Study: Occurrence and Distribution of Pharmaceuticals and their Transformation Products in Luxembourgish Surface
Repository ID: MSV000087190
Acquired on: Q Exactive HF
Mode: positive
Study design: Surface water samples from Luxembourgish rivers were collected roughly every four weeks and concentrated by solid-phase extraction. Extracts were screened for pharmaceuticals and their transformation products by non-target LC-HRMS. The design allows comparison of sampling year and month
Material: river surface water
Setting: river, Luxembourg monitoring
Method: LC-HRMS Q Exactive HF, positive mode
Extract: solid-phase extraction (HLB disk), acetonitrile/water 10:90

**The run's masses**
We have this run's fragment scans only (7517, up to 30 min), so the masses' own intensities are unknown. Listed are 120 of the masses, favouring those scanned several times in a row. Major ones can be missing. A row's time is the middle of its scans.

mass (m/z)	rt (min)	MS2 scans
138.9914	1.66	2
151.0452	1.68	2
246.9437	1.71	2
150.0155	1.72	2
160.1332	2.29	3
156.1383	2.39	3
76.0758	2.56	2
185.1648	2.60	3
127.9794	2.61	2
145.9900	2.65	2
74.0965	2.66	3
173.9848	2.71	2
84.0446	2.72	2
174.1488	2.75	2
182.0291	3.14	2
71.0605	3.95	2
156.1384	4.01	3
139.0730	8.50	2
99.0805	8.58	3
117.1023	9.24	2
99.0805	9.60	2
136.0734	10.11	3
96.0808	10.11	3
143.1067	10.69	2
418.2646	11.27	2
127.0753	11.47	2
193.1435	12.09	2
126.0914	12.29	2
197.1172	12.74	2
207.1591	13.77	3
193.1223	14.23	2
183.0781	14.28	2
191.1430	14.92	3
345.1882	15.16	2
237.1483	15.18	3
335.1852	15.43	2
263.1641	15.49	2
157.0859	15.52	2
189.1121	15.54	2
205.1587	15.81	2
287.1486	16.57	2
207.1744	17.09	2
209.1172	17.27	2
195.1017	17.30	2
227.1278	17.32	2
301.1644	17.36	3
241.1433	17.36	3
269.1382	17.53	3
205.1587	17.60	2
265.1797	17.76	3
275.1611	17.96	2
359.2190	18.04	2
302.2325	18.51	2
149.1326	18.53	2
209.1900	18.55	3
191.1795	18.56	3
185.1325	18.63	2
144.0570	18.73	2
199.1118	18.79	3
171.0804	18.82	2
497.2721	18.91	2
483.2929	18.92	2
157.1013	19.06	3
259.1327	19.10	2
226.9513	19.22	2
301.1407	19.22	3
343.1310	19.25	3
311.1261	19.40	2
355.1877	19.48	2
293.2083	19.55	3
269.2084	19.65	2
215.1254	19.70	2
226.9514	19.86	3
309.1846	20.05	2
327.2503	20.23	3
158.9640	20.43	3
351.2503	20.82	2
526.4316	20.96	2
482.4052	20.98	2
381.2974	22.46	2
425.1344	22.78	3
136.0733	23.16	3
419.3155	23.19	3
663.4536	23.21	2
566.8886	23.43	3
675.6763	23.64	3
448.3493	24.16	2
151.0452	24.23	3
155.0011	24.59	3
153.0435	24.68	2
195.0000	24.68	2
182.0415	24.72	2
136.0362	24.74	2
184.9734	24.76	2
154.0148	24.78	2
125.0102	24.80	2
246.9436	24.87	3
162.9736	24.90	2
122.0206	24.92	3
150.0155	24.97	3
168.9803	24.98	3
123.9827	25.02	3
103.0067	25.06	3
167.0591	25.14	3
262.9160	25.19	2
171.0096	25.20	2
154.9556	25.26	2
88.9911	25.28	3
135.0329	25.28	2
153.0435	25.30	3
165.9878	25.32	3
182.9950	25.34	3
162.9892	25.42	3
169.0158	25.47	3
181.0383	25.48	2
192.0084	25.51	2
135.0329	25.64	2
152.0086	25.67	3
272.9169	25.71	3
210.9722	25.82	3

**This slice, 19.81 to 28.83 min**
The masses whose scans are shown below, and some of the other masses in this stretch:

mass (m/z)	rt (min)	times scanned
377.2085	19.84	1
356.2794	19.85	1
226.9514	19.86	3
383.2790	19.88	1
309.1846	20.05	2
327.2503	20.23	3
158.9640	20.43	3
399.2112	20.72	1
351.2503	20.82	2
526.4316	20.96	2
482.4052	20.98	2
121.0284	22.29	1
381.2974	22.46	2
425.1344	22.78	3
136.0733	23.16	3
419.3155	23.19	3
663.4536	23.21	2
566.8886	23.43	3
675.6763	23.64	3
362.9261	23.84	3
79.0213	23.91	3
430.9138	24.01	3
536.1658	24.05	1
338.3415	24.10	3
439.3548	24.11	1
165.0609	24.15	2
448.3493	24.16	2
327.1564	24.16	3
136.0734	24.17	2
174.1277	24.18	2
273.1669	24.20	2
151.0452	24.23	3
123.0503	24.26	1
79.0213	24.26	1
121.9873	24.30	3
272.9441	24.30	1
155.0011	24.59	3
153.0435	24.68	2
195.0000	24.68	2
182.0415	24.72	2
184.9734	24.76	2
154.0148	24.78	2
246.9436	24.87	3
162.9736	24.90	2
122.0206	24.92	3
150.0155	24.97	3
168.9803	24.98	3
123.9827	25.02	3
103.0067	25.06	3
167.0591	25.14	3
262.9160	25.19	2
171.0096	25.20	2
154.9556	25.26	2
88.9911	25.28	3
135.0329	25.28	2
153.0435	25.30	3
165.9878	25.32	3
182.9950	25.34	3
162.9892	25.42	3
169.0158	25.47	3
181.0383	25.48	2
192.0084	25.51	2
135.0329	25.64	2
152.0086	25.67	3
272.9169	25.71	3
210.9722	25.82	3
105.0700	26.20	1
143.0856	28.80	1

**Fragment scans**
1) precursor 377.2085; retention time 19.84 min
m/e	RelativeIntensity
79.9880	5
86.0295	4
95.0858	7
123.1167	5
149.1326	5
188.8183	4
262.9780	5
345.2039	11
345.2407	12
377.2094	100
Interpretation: Ion formula C20H34KO4+; adduct and structure open. This ion alone may not settle the call.

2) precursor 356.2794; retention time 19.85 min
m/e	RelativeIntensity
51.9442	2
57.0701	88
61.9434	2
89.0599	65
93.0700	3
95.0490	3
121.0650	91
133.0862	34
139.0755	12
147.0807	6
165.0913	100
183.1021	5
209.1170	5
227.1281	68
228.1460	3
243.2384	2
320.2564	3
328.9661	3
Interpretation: Likely CC(C)(C)CC(C)(C)c1ccc(OCCOCCOCCO)cc1 (C20H34O4, [M+NH4]+). Likely class: Benzene and substituted derivatives.
Fragment ions: m/z 227.1281 C12H19O4+ from *c1ccc(OCCOCCOCCO)cc1; m/z 183.1021 C10H15O3+; m/z 165.0913 C10H13O2+; m/z 147.0807 C10H11O+; m/z 139.0755 C8H11O2+; m/z 121.0650 C8H9O+; m/z 57.0701 C4H9+ from *C(C)(C)C
Chance of each structure for C20H34O4 [M+NH4]+: 0.72 CC(C)(C)CC(C)(C)c1ccc(OCCOCCOCCO)cc1; 0.28 other

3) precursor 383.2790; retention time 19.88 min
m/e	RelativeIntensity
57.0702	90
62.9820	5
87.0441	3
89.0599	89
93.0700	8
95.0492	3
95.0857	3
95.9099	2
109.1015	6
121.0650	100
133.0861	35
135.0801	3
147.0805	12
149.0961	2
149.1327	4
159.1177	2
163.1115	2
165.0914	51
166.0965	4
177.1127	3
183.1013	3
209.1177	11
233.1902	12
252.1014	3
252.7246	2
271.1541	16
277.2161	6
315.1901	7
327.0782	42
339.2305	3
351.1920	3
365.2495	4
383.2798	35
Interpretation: Likely Triton X-45(n=4), CC(C)(C)CC(C)(C)c1ccc(OCCOCCOCCOCCO)cc1 (C22H38O5, [M+H]+).
Fragment ions: m/z 383.2798 precursor; m/z 277.2161 C18H29O2+ from *CCOCCOc1ccc(C(C)(C)CC(C)(C)C)cc1; m/z 271.1541 C14H23O5+ from *c1ccc(OCCOCCOCCOCCO)cc1; m/z 233.1902 C16H25O+ from *CCOc1ccc(C(C)(C)CC(C)(C)C)cc1; m/z 209.1177 C12H17O3+; m/z 165.0914 C10H13O2+; m/z 149.1327 C11H17+; m/z 147.0805 C10H11O+; m/z 121.0650 C8H9O+; m/z 109.1015 C8H13+; m/z 93.0700 C7H9+; m/z 57.0702 C4H9+ from *C(C)(C)C
Chance of each structure for C22H38O5 [M+H]+: 0.75 Triton X-45(n=4), CC(C)(C)CC(C)(C)c1ccc(OCCOCCOCCOCCO)cc1; 0.25 other

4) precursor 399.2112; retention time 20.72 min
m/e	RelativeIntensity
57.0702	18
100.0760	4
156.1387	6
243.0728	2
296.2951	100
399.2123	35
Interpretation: Fragments with one fitting formula: 156.1387 C9H18NO+, 57.0702 C4H9+.

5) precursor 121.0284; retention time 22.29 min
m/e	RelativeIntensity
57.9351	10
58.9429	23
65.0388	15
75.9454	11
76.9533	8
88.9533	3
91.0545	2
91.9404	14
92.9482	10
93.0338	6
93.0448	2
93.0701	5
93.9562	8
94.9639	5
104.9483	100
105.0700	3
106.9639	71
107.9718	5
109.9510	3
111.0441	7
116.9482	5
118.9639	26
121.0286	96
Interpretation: Tentative composition C7H5O2+. Some main peaks are unassigned, so the spectrum may be mixed.

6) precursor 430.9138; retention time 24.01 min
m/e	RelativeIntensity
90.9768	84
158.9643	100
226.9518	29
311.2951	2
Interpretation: Likely salt cluster ion.

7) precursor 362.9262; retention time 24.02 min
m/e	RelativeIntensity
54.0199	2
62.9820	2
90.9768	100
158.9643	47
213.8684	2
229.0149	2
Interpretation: Likely salt cluster ion.

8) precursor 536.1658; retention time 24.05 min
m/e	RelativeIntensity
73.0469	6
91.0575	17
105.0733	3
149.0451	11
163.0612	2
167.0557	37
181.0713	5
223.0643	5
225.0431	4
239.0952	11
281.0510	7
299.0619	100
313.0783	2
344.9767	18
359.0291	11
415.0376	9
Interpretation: Likely siloxane background ion.

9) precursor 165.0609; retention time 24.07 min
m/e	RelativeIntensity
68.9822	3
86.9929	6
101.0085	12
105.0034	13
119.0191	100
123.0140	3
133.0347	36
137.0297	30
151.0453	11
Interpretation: Reads as magnesium adduct ion (MgC4H13O5+).

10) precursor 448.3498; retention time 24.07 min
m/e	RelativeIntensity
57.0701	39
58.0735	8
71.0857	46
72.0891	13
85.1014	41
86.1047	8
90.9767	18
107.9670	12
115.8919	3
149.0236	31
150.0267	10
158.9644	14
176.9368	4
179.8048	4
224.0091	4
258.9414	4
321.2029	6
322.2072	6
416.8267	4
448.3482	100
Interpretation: [M+Na]+ of C26H48O4; best candidate, uncertain: DINCH, CC(C)CCCCCCOC(=O)C1CCCCC1C(=O)OCCCCCCC(C)C. The selected precursor is its M+1 isotope peak.

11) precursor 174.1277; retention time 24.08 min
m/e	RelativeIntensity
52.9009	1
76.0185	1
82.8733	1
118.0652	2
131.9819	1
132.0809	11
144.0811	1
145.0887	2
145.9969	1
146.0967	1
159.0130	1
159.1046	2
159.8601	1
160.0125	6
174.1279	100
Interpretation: [M+H]+ of C12H15N; best candidate, uncertain: 2,2,4-Trimethyl-1,2-dihydroquinoline, CC1=CC(C)(C)Nc2ccccc21.
Fragment ions: m/z 174.1279 precursor; m/z 159.1046 C11H13N+•; m/z 146.0967 C10H12N+ loss of C2H4; m/z 145.0887 C10H11N+•; m/z 144.0811 C10H10N+ loss of C2H6; m/z 132.0809 C9H10N+ loss of C3H6; m/z 118.0652 C8H8N+ loss of C4H8
Chance of each structure for C12H15N [M+H]+: 0.67 2,2,4-Trimethyl-1,2-dihydroquinoline, CC1=CC(C)(C)Nc2ccccc21; 0.33 other

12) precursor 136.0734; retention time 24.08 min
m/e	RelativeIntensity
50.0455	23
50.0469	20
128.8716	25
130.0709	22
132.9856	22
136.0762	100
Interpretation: Tentative composition C6H11NNaO+. A better scan would help confirm this.

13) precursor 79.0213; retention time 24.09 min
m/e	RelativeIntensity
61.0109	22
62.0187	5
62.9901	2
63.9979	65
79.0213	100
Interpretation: Best structure, with high confidence: Dimethyl sulfoxide, C[S+](C)[O-] (C2H6OS, [M+H]+).
Fragment ions: m/z 79.0213 precursor; m/z 61.0109 C2H5S+ loss of H2O
Chance of each structure for C2H6OS [M+H]+: 0.90 Dimethyl sulfoxide, C[S+](C)[O-]; 0.10 other

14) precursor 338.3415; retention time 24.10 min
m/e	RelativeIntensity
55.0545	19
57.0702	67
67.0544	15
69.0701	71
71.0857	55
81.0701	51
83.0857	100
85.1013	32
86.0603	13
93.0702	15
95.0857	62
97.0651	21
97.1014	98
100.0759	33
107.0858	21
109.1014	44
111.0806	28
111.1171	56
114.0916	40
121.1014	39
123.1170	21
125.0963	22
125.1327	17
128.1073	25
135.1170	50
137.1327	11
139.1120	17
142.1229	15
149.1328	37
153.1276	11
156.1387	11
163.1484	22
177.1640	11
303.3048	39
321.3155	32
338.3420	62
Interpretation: Likely formula C22H43NO ([M+H]+, ion C22H44NO+). Likely class: Fatty Acyls.
Fragment ions: m/z 338.3420 precursor; m/z 321.3155 C22H41O+ loss of NH3; m/z 303.3048 C22H39+ loss of H2O + NH3; m/z 177.1640 C13H21+; m/z 163.1484 C12H19+; m/z 156.1387 C9H18NO+; m/z 153.1276 C10H17O+; m/z 149.1328 C11H17+; m/z 142.1229 C8H16NO+; m/z 139.1120 C9H15O+; m/z 137.1327 C10H17+; m/z 135.1170 C10H15+; m/z 128.1073 C7H14NO+; m/z 125.1327 C9H17+; m/z 125.0963 C8H13O+; m/z 123.1170 C9H15+; m/z 121.1014 C9H13+; m/z 114.0916 C6H12NO+; m/z 111.1171 C8H15+; m/z 111.0806 C7H11O+; m/z 109.1014 C8H13+; m/z 107.0858 C8H11+; m/z 100.0759 C5H10NO+; m/z 97.1014 C7H13+; m/z 97.0651 C6H9O+; m/z 95.0857 C7H11+; m/z 93.0702 C7H9+; m/z 86.0603 C4H8NO+; m/z 85.1013 C6H13+; m/z 83.0857 C6H11+; m/z 81.0701 C6H9+; m/z 71.0857 C5H11+; m/z 69.0701 C5H9+; m/z 67.0544 C5H7+; m/z 57.0702 C4H9+; m/z 55.0545 C4H7+

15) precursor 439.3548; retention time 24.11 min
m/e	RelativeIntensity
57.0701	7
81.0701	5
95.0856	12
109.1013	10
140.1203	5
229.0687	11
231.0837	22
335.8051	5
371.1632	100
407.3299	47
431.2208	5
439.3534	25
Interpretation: Precursor loses CH4O to 407.3299. Fragments with one fitting formula: 109.1013 C8H13+, 95.0856 C7H11+, 81.0701 C6H9+, 57.0701 C4H9+.

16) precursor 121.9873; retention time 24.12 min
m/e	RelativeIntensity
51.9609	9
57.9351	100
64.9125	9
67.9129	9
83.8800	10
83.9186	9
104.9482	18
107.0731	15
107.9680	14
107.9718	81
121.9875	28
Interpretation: Likely inorganic or metal-containing ion.

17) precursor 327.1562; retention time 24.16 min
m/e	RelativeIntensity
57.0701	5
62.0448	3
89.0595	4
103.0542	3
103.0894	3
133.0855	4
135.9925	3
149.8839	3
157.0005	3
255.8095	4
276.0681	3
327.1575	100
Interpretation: Tentative composition C18H24NaO4+. A better scan would help confirm this.

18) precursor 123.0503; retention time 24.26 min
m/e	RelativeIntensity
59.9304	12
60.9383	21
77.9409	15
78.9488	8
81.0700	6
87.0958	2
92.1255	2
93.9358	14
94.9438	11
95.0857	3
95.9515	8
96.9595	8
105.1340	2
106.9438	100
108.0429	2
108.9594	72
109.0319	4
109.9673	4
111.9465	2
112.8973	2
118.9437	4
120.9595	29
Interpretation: Likely inorganic or metal-containing ion.

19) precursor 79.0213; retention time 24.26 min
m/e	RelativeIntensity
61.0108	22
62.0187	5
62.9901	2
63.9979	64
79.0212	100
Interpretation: Best structure, with high confidence: Dimethyl sulfoxide, C[S+](C)[O-] (C2H6OS, [M+H]+).
Fragment ions: m/z 79.0212 precursor; m/z 61.0108 C2H5S+ loss of H2O
Chance of each structure for C2H6OS [M+H]+: 0.90 Dimethyl sulfoxide, C[S+](C)[O-]; 0.10 other

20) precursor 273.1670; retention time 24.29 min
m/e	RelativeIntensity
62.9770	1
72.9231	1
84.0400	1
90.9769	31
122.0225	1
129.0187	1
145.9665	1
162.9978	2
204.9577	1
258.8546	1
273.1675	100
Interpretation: Likely inorganic or metal-containing ion. A better scan would help confirm this.

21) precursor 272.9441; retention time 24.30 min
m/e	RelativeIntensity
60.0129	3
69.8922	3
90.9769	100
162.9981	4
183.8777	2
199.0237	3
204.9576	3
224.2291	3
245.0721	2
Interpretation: Likely inorganic or metal-containing ion.

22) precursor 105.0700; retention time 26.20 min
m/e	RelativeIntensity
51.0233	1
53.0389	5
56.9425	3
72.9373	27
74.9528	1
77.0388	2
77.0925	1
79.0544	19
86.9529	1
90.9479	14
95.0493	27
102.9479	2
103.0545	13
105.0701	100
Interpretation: Tentative composition C8H9+.

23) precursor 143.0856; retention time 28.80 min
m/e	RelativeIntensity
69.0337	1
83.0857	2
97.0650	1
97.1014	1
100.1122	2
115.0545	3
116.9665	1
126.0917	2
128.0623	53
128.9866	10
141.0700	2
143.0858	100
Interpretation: Tentative composition C11H11+. May be an in-source fragment.
Fragment ions: m/z 143.0858 precursor; m/z 128.0623 C10H8+•; m/z 115.0545 C9H7+ loss of C2H4

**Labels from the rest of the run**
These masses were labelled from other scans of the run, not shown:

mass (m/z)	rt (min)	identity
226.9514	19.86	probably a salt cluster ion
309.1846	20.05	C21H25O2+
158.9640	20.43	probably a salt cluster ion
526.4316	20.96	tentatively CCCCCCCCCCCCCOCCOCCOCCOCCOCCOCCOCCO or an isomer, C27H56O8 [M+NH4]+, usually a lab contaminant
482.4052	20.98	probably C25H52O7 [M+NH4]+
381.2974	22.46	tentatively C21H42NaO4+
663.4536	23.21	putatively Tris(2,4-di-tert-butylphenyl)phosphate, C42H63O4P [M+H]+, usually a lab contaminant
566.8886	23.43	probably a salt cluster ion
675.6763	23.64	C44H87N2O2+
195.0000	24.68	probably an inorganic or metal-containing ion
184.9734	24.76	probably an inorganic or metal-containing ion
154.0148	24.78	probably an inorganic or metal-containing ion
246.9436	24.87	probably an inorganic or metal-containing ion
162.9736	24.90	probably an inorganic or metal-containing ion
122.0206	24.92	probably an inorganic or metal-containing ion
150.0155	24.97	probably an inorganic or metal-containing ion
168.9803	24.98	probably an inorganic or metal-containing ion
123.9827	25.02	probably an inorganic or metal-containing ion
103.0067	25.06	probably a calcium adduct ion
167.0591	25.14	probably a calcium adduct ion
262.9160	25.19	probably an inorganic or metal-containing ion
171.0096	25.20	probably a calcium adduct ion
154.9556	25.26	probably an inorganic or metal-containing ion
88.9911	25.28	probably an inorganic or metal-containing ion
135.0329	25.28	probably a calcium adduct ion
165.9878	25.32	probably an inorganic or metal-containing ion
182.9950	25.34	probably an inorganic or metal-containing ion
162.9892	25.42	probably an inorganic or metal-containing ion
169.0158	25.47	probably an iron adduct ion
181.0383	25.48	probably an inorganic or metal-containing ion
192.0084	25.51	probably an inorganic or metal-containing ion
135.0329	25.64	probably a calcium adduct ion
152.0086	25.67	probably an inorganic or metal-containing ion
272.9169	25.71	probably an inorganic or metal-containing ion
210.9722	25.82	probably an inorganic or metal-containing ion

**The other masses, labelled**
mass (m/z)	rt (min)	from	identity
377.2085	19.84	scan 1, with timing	probably [M+K]+ of the molecule that gives 356.2794 (likely CC(C)(C)CC(C)(C)c1ccc(OCCOCCOCCO)cc1), usually a lab contaminant
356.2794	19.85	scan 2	likely CC(C)(C)CC(C)(C)c1ccc(OCCOCCOCCO)cc1, C20H34O4 [M+NH4]+, usually a lab contaminant
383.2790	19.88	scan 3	likely Triton X-45(n=4), C22H38O5 [M+H]+, usually a lab contaminant
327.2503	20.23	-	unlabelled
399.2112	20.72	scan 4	unlabelled
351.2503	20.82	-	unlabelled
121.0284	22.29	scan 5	tentatively C7H5O2+ (the spectrum may be mixed)
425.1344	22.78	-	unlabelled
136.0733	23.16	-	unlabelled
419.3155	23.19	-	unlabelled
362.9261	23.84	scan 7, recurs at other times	probably a salt cluster ion (perhaps background, or a peak's tail)
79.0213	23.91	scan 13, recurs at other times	Dimethyl sulfoxide, C2H6OS [M+H]+, usually a lab contaminant (perhaps background, or a peak's tail)
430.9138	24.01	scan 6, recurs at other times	probably a salt cluster ion (perhaps background, or a peak's tail)
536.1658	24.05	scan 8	probably a siloxane background ion
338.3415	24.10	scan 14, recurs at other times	probably C22H43NO [M+H]+ (perhaps background, or a peak's tail)
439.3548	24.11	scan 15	unlabelled
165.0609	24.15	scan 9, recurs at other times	probably a magnesium adduct ion (perhaps background, or a peak's tail)
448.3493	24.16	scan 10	perhaps an isotope peak of C26H48NaO4+
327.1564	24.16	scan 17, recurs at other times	tentatively C18H24NaO4+ (perhaps background, or a peak's tail)
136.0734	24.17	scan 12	tentatively C6H11NNaO+
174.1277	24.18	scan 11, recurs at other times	tentatively 2,2,4-Trimethyl-1,2-dihydroquinoline, C12H15N [M+H]+, usually a lab contaminant (perhaps background, or a peak's tail)
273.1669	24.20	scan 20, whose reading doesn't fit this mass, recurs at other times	unlabelled (perhaps background, or a peak's tail)
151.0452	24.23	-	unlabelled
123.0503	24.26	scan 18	probably an inorganic or metal-containing ion
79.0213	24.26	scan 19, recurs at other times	Dimethyl sulfoxide, C2H6OS [M+H]+, usually a lab contaminant (perhaps background, or a peak's tail)
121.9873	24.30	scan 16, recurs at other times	probably an inorganic or metal-containing ion (perhaps background, or a peak's tail)
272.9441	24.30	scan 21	probably an inorganic or metal-containing ion
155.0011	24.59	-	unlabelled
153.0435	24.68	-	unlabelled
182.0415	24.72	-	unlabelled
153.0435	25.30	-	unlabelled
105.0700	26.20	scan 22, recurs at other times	tentatively C8H9+ (perhaps background, or a peak's tail)
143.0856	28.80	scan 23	tentatively C11H11+

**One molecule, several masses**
- At 19.85 min, 2 masses probably come from one molecule, likely CC(C)(C)CC(C)(C)c1ccc(OCCOCCOCCO)cc1 (C20H34O4), usually a lab contaminant: 356.2794 [M+NH4]+ and 377.2085 [M+K]+.